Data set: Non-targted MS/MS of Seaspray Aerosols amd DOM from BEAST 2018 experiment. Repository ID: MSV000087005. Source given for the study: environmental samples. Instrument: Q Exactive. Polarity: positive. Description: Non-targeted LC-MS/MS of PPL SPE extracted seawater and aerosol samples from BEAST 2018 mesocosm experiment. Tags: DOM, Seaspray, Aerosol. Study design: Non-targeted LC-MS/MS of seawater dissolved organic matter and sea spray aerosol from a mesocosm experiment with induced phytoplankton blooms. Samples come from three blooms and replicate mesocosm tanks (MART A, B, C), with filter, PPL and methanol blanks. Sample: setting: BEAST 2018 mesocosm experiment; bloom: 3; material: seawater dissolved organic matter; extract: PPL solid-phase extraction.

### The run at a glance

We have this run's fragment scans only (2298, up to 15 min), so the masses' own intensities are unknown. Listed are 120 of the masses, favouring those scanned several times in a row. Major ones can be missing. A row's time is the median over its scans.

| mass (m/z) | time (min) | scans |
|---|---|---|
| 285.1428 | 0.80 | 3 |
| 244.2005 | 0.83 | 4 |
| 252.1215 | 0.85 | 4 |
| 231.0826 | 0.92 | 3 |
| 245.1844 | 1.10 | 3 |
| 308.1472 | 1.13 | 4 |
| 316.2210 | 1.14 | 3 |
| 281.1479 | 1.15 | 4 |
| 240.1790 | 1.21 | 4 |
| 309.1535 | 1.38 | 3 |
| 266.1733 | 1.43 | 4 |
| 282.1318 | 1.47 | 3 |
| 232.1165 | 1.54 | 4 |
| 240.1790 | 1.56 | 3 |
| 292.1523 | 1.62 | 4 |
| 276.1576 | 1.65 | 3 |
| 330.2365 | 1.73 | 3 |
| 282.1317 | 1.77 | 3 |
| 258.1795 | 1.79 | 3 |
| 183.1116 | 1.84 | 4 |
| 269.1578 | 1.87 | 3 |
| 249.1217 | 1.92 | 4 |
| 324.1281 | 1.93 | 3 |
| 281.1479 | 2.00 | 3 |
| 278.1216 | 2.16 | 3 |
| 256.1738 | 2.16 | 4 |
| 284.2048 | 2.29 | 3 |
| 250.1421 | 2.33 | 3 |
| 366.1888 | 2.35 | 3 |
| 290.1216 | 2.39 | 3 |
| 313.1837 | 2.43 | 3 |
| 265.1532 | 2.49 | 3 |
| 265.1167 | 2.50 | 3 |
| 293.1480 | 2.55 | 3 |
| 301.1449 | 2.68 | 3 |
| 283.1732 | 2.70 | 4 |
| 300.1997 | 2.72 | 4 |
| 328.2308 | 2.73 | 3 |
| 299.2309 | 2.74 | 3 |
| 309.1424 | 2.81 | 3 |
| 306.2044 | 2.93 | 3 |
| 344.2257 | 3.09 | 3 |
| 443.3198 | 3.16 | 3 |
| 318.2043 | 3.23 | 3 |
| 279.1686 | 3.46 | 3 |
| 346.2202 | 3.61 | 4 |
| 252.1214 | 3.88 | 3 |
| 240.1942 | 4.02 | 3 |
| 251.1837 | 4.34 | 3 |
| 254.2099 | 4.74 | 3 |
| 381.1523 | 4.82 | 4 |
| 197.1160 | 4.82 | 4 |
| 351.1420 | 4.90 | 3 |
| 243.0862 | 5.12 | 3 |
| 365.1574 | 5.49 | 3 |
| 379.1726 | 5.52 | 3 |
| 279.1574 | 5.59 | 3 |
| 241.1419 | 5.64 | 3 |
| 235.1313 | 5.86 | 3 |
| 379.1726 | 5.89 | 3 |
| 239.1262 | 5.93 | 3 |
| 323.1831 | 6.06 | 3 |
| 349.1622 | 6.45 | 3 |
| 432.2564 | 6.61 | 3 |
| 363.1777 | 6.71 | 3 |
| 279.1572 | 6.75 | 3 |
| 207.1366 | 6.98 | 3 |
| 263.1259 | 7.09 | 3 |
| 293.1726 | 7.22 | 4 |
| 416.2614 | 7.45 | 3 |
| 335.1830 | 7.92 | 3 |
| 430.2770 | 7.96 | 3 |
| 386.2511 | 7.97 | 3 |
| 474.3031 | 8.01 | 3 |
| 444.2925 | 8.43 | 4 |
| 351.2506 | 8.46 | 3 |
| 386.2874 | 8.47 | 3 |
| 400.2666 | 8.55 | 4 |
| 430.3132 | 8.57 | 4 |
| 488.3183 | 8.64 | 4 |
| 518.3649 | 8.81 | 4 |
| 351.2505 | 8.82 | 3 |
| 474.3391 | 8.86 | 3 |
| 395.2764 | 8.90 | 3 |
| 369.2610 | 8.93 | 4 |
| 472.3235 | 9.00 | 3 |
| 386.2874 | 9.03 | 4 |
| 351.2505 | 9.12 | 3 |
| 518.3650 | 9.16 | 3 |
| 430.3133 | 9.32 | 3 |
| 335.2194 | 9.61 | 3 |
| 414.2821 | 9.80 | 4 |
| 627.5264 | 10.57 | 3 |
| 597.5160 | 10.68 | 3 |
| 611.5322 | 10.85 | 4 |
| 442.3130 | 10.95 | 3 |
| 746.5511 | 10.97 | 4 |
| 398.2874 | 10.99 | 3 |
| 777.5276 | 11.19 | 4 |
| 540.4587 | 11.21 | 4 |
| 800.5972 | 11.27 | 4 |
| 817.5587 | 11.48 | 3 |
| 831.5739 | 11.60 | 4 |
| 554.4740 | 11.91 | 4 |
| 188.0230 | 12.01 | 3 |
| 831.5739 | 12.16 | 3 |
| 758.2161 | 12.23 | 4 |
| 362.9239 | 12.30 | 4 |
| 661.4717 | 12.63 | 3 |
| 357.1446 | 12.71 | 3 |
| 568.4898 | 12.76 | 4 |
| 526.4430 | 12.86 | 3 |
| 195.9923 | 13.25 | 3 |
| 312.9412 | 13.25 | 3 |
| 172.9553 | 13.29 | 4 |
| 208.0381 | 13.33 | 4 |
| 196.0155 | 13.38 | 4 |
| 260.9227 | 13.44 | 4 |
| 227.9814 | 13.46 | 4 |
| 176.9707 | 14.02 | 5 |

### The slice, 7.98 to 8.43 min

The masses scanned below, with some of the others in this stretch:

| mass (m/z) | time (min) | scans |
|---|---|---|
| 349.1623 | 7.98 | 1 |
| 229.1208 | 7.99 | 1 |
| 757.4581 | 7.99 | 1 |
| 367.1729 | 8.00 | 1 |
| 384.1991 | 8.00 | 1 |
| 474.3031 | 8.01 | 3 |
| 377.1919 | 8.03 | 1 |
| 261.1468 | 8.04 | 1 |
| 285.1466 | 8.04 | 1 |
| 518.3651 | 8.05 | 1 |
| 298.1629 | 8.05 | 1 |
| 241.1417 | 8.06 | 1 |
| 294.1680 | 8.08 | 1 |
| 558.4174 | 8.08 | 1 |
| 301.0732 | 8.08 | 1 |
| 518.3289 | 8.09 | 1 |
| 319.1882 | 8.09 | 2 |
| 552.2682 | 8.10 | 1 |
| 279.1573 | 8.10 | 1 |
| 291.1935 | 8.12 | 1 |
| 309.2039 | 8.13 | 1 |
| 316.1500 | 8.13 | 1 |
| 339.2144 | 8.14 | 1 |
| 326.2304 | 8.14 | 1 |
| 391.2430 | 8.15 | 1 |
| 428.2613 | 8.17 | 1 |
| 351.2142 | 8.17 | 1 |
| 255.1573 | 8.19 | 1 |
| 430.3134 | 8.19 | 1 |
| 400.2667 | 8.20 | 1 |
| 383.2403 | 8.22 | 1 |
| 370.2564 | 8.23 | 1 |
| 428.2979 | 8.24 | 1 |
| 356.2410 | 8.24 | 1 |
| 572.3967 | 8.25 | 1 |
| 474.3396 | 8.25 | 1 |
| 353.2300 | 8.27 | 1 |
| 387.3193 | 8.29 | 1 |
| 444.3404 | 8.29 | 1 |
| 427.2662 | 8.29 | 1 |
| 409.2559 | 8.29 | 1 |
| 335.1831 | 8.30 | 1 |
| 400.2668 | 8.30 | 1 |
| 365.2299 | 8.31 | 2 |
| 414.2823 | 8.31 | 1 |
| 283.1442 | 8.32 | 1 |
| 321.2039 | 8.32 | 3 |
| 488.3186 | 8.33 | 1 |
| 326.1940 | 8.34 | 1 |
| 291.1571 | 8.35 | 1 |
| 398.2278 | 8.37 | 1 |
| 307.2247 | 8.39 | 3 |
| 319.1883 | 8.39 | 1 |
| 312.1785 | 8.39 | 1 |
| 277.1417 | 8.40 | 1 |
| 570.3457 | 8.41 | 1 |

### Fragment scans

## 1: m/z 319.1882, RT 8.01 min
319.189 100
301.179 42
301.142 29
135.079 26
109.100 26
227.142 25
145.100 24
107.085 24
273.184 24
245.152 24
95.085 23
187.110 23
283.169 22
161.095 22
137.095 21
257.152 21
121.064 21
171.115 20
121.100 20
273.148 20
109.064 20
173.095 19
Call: Ion formula C19H27O4+; adduct and structure open.
Fragment ions:
95.085: C7H11+
107.085: C8H11+
109.064: C7H9O+
109.100: C8H13+
121.064: C8H9O+
121.100: C9H13+
135.079: C9H11O+
137.095: C9H13O+
145.100: C11H13+
161.095: C11H13O+
171.115: C13H15+
173.095: C12H13O+
187.110: C13H15O+
227.142: C16H19O+ (loss of C3H8O3)
245.152: C16H21O2+ (loss of C3H6O2)
257.152: C17H21O2+ (loss of C2H6O2)
273.184: C18H25O2+ (loss of CH2O2)
319.189: C19H27O4+ (precursor)

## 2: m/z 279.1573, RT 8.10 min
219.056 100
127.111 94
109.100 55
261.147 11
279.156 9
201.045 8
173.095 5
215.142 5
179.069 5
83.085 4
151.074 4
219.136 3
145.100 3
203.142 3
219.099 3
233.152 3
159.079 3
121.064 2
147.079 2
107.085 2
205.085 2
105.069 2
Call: C16H23O4+; most likely C16H22O4 as [M+H]+. No structure assigned.
Fragment ions:
109.100: C8H13+
127.111: C8H15O+
173.095: C12H13O+
179.069: C10H11O3+
215.142: C15H19O+ (loss of CH2O2 + H2O)
261.147: C16H21O3+ (loss of H2O)
279.156: C16H23O4+ (precursor)

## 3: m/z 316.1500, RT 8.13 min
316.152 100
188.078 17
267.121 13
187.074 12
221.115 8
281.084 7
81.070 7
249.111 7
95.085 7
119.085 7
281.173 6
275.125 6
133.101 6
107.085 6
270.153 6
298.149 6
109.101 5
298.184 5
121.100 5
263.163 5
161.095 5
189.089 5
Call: By mass alone: 133.101 C10H13+, 121.100 C9H13+, 119.085 C9H11+, 109.101 C8H13+, 107.085 C8H11+, 95.085 C7H11+, 81.070 C6H9+.

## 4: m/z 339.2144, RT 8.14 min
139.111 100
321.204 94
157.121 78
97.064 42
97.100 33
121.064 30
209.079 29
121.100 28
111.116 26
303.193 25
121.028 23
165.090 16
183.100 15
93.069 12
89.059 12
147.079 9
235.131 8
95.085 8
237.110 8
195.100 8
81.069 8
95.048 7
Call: Ion formula C19H31O5+; adduct and structure open.
Fragment ions:
81.069: C6H9+
93.069: C7H9+
95.048: C6H7O+
95.085: C7H11+
97.064: C6H9O+
97.100: C7H13+
111.116: C8H15+
121.028: C7H5O2+
121.064: C8H9O+
121.100: C9H13+
139.111: C9H15O+
147.079: C10H11O+
157.121: C9H17O2+
165.090: C10H13O2+
183.100: C10H15O3+
195.100: C11H15O3+
209.079: C11H13O4+
235.131: C14H19O3+
237.110: C13H17O4+
303.193: C19H27O3+ (loss of 2 H2O)
321.204: C19H29O4+ (loss of H2O)

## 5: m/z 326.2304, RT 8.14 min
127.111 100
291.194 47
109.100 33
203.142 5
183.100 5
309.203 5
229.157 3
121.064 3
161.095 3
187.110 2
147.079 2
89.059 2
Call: Ion formula C18H32NO4+; adduct and structure open.
Fragment ions:
109.100: C8H13+
127.111: C8H15O+
183.100: C10H15O3+
291.194: C18H27O3+ (loss of H2O + NH3)
309.203: C18H29O4+ (loss of NH3)

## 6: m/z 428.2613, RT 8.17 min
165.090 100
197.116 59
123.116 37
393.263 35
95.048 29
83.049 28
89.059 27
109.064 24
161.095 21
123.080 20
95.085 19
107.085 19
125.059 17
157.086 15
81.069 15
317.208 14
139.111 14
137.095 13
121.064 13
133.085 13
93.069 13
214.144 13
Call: Ion formula C22H38NO7+; adduct and structure open.
Fragment ions:
81.069: C6H9+
83.049: C5H7O+
89.059: C4H9O2+
93.069: C7H9+
95.048: C6H7O+
95.085: C7H11+
107.085: C8H11+
109.064: C7H9O+
121.064: C8H9O+
123.080: C8H11O+
123.116: C9H15+
125.059: C7H9O2+
133.085: C6H13O3+
137.095: C9H13O+
139.111: C9H15O+
157.086: C8H13O3+
161.095: C11H13O+
165.090: C10H13O2+
197.116: C11H17O3+
317.208: C20H29O3+

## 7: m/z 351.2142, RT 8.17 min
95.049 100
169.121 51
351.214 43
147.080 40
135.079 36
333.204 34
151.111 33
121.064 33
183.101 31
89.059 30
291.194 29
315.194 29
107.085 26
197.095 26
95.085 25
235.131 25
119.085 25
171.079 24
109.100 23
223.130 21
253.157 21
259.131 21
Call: Ion formula C20H31O5+; adduct and structure open.
Fragment ions:
95.049: C6H7O+
95.085: C7H11+
107.085: C8H11+
109.100: C8H13+
119.085: C9H11+
121.064: C8H9O+
135.079: C9H11O+
147.080: C10H11O+
151.111: C10H15O+
169.121: C10H17O2+
171.079: C12H11O+
183.101: C10H15O3+
235.131: C14H19O3+
253.157: C18H21O+
291.194: C18H27O3+ (loss of C2H4O2)
315.194: C20H27O3+ (loss of 2 H2O)
333.204: C20H29O4+ (loss of H2O)
351.214: C20H31O5+ (precursor)

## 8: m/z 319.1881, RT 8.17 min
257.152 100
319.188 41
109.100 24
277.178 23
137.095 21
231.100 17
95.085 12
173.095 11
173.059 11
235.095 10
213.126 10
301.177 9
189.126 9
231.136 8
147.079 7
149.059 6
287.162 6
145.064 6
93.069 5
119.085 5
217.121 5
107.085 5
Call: Ion formula C19H27O4+; adduct and structure open.
Fragment ions:
93.069: C7H9+
95.085: C7H11+
107.085: C8H11+
109.100: C8H13+
119.085: C9H11+
137.095: C9H13O+
145.064: C10H9O+
147.079: C10H11O+
149.059: C9H9O2+
173.059: C11H9O2+
173.095: C12H13O+
189.126: C13H17O+
213.126: C15H17O+
217.121: C14H17O2+
231.100: C14H15O3+ (loss of C5H12O)
231.136: C15H19O2+ (loss of C4H8O2)
235.095: C13H15O4+ (loss of C6H12)
257.152: C17H21O2+ (loss of C2H6O2)
277.178: C17H25O3+ (loss of C2H2O)
287.162: C18H23O3+ (loss of CH4O)
301.177: C19H25O3+ (loss of H2O)
319.188: C19H27O4+ (precursor)

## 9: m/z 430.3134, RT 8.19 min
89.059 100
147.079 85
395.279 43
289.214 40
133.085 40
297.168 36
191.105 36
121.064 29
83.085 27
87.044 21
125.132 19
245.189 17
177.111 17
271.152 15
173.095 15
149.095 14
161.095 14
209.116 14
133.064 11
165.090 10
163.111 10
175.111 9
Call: C23H44NO6+; most likely C23H40O6 as [M+NH4]+. No structure assigned.
Fragment ions:
83.085: C6H11+
87.044: C4H7O2+
121.064: C8H9O+
125.132: C9H17+
133.064: C9H9O+
147.079: C10H11O+
149.095: C10H13O+
161.095: C11H13O+
163.111: C11H15O+
165.090: C10H13O2+
173.095: C12H13O+
175.111: C12H15O+
191.105: C12H15O2+
209.116: C12H17O3+
271.152: C14H23O5+

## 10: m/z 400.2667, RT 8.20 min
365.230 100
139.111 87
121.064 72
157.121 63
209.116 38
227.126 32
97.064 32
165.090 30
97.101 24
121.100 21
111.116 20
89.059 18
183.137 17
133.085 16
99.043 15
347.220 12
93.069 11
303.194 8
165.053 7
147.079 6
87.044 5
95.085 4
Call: Ion formula C21H38NO6+; adduct and structure open.
Fragment ions:
87.044: C4H7O2+
93.069: C7H9+
95.085: C7H11+
97.064: C6H9O+
97.101: C7H13+
99.043: C5H7O2+
111.116: C8H15+
121.064: C8H9O+
121.100: C9H13+
139.111: C9H15O+
147.079: C10H11O+
157.121: C9H17O2+
165.053: C9H9O3+
165.090: C10H13O2+
183.137: C11H19O2+
209.116: C12H17O3+
227.126: C12H19O4+
303.194: C19H27O3+
347.220: C21H31O4+ (loss of 2 H2O + NH3)
365.230: C21H33O5+ (loss of H2O + NH3)

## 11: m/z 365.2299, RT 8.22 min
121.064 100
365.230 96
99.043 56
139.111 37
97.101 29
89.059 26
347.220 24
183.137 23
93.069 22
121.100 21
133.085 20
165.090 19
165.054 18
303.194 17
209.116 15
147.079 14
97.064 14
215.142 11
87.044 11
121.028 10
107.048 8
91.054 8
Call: Ion formula C21H33O5+; adduct and structure open.
Fragment ions:
87.044: C4H7O2+
91.054: C7H7+
93.069: C7H9+
97.064: C6H9O+
97.101: C7H13+
99.043: C5H7O2+
107.048: C7H7O+
121.028: C7H5O2+
121.064: C8H9O+
121.100: C9H13+
139.111: C9H15O+
147.079: C10H11O+
165.054: C9H9O3+
165.090: C10H13O2+
183.137: C11H19O2+
209.116: C12H17O3+
215.142: C15H19O+
303.194: C19H27O3+ (loss of C2H6O2)
347.220: C21H31O4+ (loss of H2O)
365.230: C21H33O5+ (precursor)

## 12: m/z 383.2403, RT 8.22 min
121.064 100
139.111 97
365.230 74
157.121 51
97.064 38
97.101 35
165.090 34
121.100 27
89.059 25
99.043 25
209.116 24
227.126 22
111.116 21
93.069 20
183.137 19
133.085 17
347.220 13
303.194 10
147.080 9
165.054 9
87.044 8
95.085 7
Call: Ion formula C21H35O6+; adduct and structure open.
Fragment ions:
87.044: C4H7O2+
93.069: C7H9+
95.085: C7H11+
97.064: C6H9O+
97.101: C7H13+
99.043: C5H7O2+
111.116: C8H15+
121.064: C8H9O+
121.100: C9H13+
139.111: C9H15O+
147.080: C10H11O+
157.121: C9H17O2+
165.054: C9H9O3+
165.090: C10H13O2+
183.137: C11H19O2+
209.116: C12H17O3+
227.126: C12H19O4+
303.194: C19H27O3+
347.220: C21H31O4+ (loss of 2 H2O)
365.230: C21H33O5+ (loss of H2O)

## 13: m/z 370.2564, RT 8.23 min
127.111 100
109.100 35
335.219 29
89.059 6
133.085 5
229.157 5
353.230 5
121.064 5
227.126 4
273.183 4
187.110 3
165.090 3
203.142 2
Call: Ion formula C20H36NO5+; adduct and structure open.
Fragment ions:
109.100: C8H13+
121.064: C8H9O+
127.111: C8H15O+
335.219: C20H31O4+ (loss of H2O + NH3)
353.230: C20H33O5+ (loss of NH3)

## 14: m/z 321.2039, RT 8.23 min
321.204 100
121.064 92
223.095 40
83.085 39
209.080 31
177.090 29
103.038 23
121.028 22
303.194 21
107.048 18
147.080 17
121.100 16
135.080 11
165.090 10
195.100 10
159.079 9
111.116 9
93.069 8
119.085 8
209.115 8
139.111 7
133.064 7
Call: Ion formula C19H29O4+; adduct and structure open.
Fragment ions:
83.085: C6H11+
93.069: C7H9+
103.038: C4H7O3+
107.048: C7H7O+
111.116: C8H15+
119.085: C9H11+
121.028: C7H5O2+
121.064: C8H9O+
121.100: C9H13+
133.064: C9H9O+
135.080: C9H11O+
139.111: C9H15O+
147.080: C10H11O+
159.079: C11H11O+
165.090: C10H13O2+
177.090: C11H13O2+
195.100: C11H15O3+
209.080: C11H13O4+
223.095: C12H15O4+ (loss of C7H14)
303.194: C19H27O3+ (loss of H2O)
321.204: C19H29O4+ (precursor)

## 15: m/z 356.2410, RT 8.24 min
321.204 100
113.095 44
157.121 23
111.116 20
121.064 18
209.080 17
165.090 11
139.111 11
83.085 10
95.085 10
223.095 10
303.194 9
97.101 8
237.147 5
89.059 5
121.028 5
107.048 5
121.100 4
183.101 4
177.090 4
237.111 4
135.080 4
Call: Ion formula C19H34NO5+; adduct and structure open. Class: Organooxygen compounds.
Fragment ions:
83.085: C6H11+
95.085: C7H11+
97.101: C7H13+
107.048: C7H7O+
111.116: C8H15+
113.095: C7H13O+
121.028: C7H5O2+
121.064: C8H9O+
121.100: C9H13+
139.111: C9H15O+
157.121: C9H17O2+
165.090: C10H13O2+
183.101: C10H15O3+
237.147: C14H21O3+
303.194: C19H27O3+ (loss of 2 H2O + NH3)
321.204: C19H29O4+ (loss of H2O + NH3)

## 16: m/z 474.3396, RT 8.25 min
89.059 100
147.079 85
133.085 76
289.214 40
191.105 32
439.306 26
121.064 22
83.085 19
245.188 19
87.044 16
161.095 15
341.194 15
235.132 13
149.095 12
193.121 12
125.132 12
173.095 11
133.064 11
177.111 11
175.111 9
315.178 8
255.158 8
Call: C25H48NO7+; most likely C25H44O7 as [M+NH4]+. No structure assigned.
Fragment ions:
83.085: C6H11+
87.044: C4H7O2+
121.064: C8H9O+
125.132: C9H17+
133.064: C9H9O+
147.079: C10H11O+
149.095: C10H13O+
161.095: C11H13O+
173.095: C12H13O+
175.111: C12H15O+
191.105: C12H15O2+
193.121: C12H17O2+
235.132: C14H19O3+
245.188: C17H25O+
255.158: C14H23O4+
315.178: C16H27O6+

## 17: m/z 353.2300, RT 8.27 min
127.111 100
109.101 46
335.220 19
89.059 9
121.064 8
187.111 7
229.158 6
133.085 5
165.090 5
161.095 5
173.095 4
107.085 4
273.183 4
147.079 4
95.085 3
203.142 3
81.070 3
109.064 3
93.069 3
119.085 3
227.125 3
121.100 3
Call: Ion formula C20H33O5+; adduct and structure open.
Fragment ions:
109.101: C8H13+
121.064: C8H9O+
127.111: C8H15O+
161.095: C11H13O+
165.090: C10H13O2+
173.095: C12H13O+
187.111: C13H15O+
335.220: C20H31O4+ (loss of H2O)

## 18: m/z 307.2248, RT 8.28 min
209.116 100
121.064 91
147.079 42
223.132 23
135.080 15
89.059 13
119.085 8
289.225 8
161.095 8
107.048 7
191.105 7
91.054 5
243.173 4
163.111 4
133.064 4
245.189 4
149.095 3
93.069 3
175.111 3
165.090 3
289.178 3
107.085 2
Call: Ion formula C19H31O3+; adduct and structure open.
Fragment ions:
91.054: C7H7+
107.048: C7H7O+
119.085: C9H11+
121.064: C8H9O+
133.064: C9H9O+
135.080: C9H11O+
147.079: C10H11O+
161.095: C11H13O+
163.111: C11H15O+
191.105: C12H15O2+
209.116: C12H17O3+ (loss of C7H14)
223.132: C13H19O3+ (loss of C6H12)
243.173: C17H23O+

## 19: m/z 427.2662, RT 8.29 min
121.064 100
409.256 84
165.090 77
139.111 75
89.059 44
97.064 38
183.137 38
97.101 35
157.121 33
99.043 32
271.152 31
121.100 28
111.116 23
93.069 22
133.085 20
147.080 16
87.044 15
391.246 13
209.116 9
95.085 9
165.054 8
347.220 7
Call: Ion formula C23H39O7+; adduct and structure open.
Fragment ions:
87.044: C4H7O2+
89.059: C4H9O2+
93.069: C7H9+
95.085: C7H11+
97.064: C6H9O+
97.101: C7H13+
99.043: C5H7O2+
111.116: C8H15+
121.064: C8H9O+
121.100: C9H13+
133.085: C6H13O3+
139.111: C9H15O+
147.080: C10H11O+
157.121: C9H17O2+
165.054: C9H9O3+
165.090: C10H13O2+
183.137: C11H19O2+
209.116: C12H17O3+
271.152: C14H23O5+
347.220: C21H31O4+
391.246: C23H35O5+ (loss of 2 H2O)
409.256: C23H37O6+ (loss of H2O)

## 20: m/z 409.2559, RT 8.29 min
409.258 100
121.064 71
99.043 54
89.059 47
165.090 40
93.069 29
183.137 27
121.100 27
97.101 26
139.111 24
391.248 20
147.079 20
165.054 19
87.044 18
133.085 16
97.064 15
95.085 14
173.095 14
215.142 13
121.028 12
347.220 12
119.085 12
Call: Best ion formula, uncertain: C23H37O6+.
Fragment ions:
87.044: C4H7O2+
93.069: C7H9+
95.085: C7H11+
97.064: C6H9O+
97.101: C7H13+
99.043: C5H7O2+
119.085: C9H11+
121.028: C7H5O2+
121.064: C8H9O+
121.100: C9H13+
139.111: C9H15O+
147.079: C10H11O+
165.054: C9H9O3+
165.090: C10H13O2+
173.095: C12H13O+
183.137: C11H19O2+
215.142: C15H19O+
347.220: C21H31O4+ (loss of C2H6O2)
409.258: C23H37O6+ (precursor)

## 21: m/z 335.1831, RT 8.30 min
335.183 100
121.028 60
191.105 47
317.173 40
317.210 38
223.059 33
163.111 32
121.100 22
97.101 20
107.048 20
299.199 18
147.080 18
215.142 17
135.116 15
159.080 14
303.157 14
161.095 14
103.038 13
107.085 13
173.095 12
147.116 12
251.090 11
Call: Ion formula C19H27O5+; adduct and structure open.
Fragment ions:
97.101: C7H13+
103.038: C4H7O3+
107.048: C7H7O+
107.085: C8H11+
121.028: C7H5O2+
121.100: C9H13+
135.116: C10H15+
147.080: C10H11O+
147.116: C11H15+
159.080: C11H11O+
161.095: C11H13O+
163.111: C11H15O+
173.095: C12H13O+
191.105: C12H15O2+
215.142: C15H19O+
223.059: C11H11O5+
251.090: C13H15O5+ (loss of C6H12)
303.157: C18H23O4+ (loss of CH4O)
317.173: C19H25O4+ (loss of H2O)
335.183: C19H27O5+ (precursor)

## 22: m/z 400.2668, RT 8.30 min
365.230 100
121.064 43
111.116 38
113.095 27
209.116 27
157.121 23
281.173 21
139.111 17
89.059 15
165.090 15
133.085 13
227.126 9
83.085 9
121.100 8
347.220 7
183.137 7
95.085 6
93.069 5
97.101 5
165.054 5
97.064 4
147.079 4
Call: Ion formula C21H38NO6+; adduct and structure open.
Fragment ions:
83.085: C6H11+
93.069: C7H9+
95.085: C7H11+
97.064: C6H9O+
97.101: C7H13+
111.116: C8H15+
113.095: C7H13O+
121.064: C8H9O+
121.100: C9H13+
139.111: C9H15O+
157.121: C9H17O2+
165.054: C9H9O3+
165.090: C10H13O2+
183.137: C11H19O2+
209.116: C12H17O3+
227.126: C12H19O4+
281.173: C16H25O4+
347.220: C21H31O4+ (loss of 2 H2O + NH3)
365.230: C21H33O5+ (loss of H2O + NH3)

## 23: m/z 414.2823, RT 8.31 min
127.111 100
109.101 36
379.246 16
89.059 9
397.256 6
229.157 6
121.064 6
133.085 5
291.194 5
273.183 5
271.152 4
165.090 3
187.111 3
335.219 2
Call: C22H40NO6+; most likely C22H36O6 as [M+NH4]+. No structure assigned.
Fragment ions:
109.101: C8H13+
121.064: C8H9O+
127.111: C8H15O+
271.152: C14H23O5+
379.246: C22H35O5+ (loss of H2O + NH3)
397.256: C22H37O6+ (loss of NH3)

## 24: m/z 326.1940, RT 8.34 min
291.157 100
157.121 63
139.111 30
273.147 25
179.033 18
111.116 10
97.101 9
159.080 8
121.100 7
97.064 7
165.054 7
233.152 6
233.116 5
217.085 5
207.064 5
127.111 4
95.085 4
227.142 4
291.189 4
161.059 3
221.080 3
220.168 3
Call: Ion formula C17H28NO5+; adduct and structure open.
Fragment ions:
95.085: C7H11+
97.064: C6H9O+
97.101: C7H13+
111.116: C8H15+
121.100: C9H13+
127.111: C8H15O+
139.111: C9H15O+
157.121: C9H17O2+
159.080: C11H11O+
165.054: C9H9O3+
179.033: C9H7O4+
233.116: C14H17O3+
233.152: C15H21O2+ (loss of C2H7NO3)
273.147: C17H21O3+ (loss of 2 H2O + NH3)
291.157: C17H23O4+ (loss of H2O + NH3)

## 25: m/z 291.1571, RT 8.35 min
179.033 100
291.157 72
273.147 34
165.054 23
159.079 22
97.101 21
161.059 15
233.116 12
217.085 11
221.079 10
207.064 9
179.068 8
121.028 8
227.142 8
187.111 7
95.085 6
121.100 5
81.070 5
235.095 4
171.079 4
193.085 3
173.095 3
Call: Ion formula C17H23O4+; adduct and structure open.
Fragment ions:
81.070: C6H9+
95.085: C7H11+
97.101: C7H13+
121.028: C7H5O2+
121.100: C9H13+
159.079: C11H11O+
161.059: C10H9O2+
165.054: C9H9O3+
179.033: C9H7O4+
187.111: C13H15O+
207.064: C11H11O4+ (loss of C6H12)
217.085: C13H13O3+ (loss of C4H10O)
221.079: C12H13O4+ (loss of C5H10)
227.142: C16H19O+ (loss of CH2O2 + H2O)
233.116: C14H17O3+ (loss of C3H6O)
273.147: C17H21O3+ (loss of H2O)
291.157: C17H23O4+ (precursor)

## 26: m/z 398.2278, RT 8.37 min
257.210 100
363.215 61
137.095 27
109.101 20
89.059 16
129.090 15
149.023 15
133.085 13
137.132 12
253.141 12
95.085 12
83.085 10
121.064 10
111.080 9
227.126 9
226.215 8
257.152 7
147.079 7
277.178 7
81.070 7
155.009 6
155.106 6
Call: [M+H]+ of LPE 12:0, C17H36NO7P (rule-based lipid annotation). Branching and the place of the chain on the backbone are not determined.
Fragment ions:
81.070: C6H9+
83.085: C6H11+
89.059: C4H9O2+
95.085: C7H11+
109.101: C8H13+
111.080: C7H11O+
121.064: C8H9O+
129.090: C7H13O2+
133.085: C6H13O3+
137.095: C9H13O+
137.132: C10H17+
147.079: C10H11O+
149.023: C8H5O3+
155.009: C3H8O5P+
155.106: C9H15O2+
226.215: C14H28NO+
253.141: C14H21O4+
257.210: C15H29O3+

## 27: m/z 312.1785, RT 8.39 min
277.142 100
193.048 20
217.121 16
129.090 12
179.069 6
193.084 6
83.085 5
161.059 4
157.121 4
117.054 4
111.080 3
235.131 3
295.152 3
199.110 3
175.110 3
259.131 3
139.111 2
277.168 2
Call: C16H26NO5+; most likely C16H22O5 as [M+NH4]+. No structure assigned.
Fragment ions:
83.085: C6H11+
117.054: C5H9O3+
129.090: C7H13O2+
157.121: C9H17O2+
161.059: C10H9O2+
179.069: C10H11O3+
193.084: C11H13O3+
217.121: C14H17O2+
277.142: C16H21O4+ (loss of H2O + NH3)

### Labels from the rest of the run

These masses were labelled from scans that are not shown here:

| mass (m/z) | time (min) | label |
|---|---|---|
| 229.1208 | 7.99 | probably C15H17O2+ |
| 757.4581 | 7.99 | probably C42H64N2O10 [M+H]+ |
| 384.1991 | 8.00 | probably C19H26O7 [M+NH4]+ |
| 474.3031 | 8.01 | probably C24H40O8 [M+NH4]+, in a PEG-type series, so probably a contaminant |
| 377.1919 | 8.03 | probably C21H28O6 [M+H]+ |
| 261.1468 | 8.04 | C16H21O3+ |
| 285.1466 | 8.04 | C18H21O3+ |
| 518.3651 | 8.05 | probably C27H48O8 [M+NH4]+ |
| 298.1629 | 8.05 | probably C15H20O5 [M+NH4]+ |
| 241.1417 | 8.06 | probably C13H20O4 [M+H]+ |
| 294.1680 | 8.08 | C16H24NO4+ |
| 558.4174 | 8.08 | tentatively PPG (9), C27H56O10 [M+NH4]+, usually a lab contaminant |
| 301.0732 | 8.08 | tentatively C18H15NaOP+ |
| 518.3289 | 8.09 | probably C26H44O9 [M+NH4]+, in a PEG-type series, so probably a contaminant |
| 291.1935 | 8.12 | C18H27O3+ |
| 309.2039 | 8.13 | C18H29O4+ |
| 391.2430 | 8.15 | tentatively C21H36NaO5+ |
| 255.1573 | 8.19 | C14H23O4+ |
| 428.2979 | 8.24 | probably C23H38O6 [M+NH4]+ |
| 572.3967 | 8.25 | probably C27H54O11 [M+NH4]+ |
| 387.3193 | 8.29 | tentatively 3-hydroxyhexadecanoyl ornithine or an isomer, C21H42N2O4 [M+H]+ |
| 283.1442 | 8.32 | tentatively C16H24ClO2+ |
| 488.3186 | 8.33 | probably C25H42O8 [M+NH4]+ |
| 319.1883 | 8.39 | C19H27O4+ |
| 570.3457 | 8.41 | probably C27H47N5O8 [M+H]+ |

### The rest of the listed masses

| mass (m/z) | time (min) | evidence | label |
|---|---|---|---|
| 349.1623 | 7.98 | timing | probably [M+H-H2O]+ of the molecule that gives 384.1991 (C19H26O7) |
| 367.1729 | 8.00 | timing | probably [M+H]+ of the molecule that gives 384.1991 (C19H26O7) |
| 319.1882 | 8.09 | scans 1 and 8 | C19H27O4+ |
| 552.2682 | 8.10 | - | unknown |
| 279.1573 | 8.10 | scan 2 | probably C16H22O4 [M+H]+ |
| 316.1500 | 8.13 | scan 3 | unknown |
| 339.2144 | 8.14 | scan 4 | C19H31O5+ |
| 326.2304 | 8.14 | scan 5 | C18H32NO4+ |
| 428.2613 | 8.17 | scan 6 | C22H38NO7+ |
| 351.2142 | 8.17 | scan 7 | C20H31O5+ |
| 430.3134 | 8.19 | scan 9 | probably C23H40O6 [M+NH4]+ |
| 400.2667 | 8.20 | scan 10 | C21H38NO6+ |
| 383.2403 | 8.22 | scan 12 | C21H35O6+ |
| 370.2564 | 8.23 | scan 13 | C20H36NO5+ |
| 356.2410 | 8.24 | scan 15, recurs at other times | C19H34NO5+ (perhaps background, or a peak's tail) |
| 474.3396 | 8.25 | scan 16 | probably C25H44O7 [M+NH4]+ |
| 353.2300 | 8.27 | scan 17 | C20H33O5+ |
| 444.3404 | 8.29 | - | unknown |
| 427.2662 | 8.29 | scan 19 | C23H39O7+ |
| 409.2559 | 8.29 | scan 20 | tentatively C23H37O6+ |
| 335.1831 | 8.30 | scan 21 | C19H27O5+ |
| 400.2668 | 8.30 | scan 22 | C21H38NO6+ |
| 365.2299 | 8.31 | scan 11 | C21H33O5+ |
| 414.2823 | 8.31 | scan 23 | probably C22H36O6 [M+NH4]+ |
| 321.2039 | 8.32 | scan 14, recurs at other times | C19H29O4+ (perhaps background, or a peak's tail) |
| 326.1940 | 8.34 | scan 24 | C17H28NO5+ |
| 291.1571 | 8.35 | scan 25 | C17H23O4+ |
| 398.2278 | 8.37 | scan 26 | LPE 12:0, C17H36NO7P [M+H]+ |
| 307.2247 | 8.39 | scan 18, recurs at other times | C19H31O3+ (perhaps background, or a peak's tail) |
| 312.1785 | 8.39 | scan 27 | probably C16H22O5 [M+NH4]+ |
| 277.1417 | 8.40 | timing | probably [M+H-H2O]+ of the molecule that gives 312.1785 (C16H22O5) |

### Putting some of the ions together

- At 8.00 min, 3 masses probably come from one molecule, C19H26O7: 384.1991 [M+NH4]+, 367.1729 [M+H]+ and 349.1623 [M+H-H2O]+.
- At 8.39 min, 2 masses probably come from one molecule, C16H22O5: 312.1785 [M+NH4]+ and 277.1417 [M+H-H2O]+.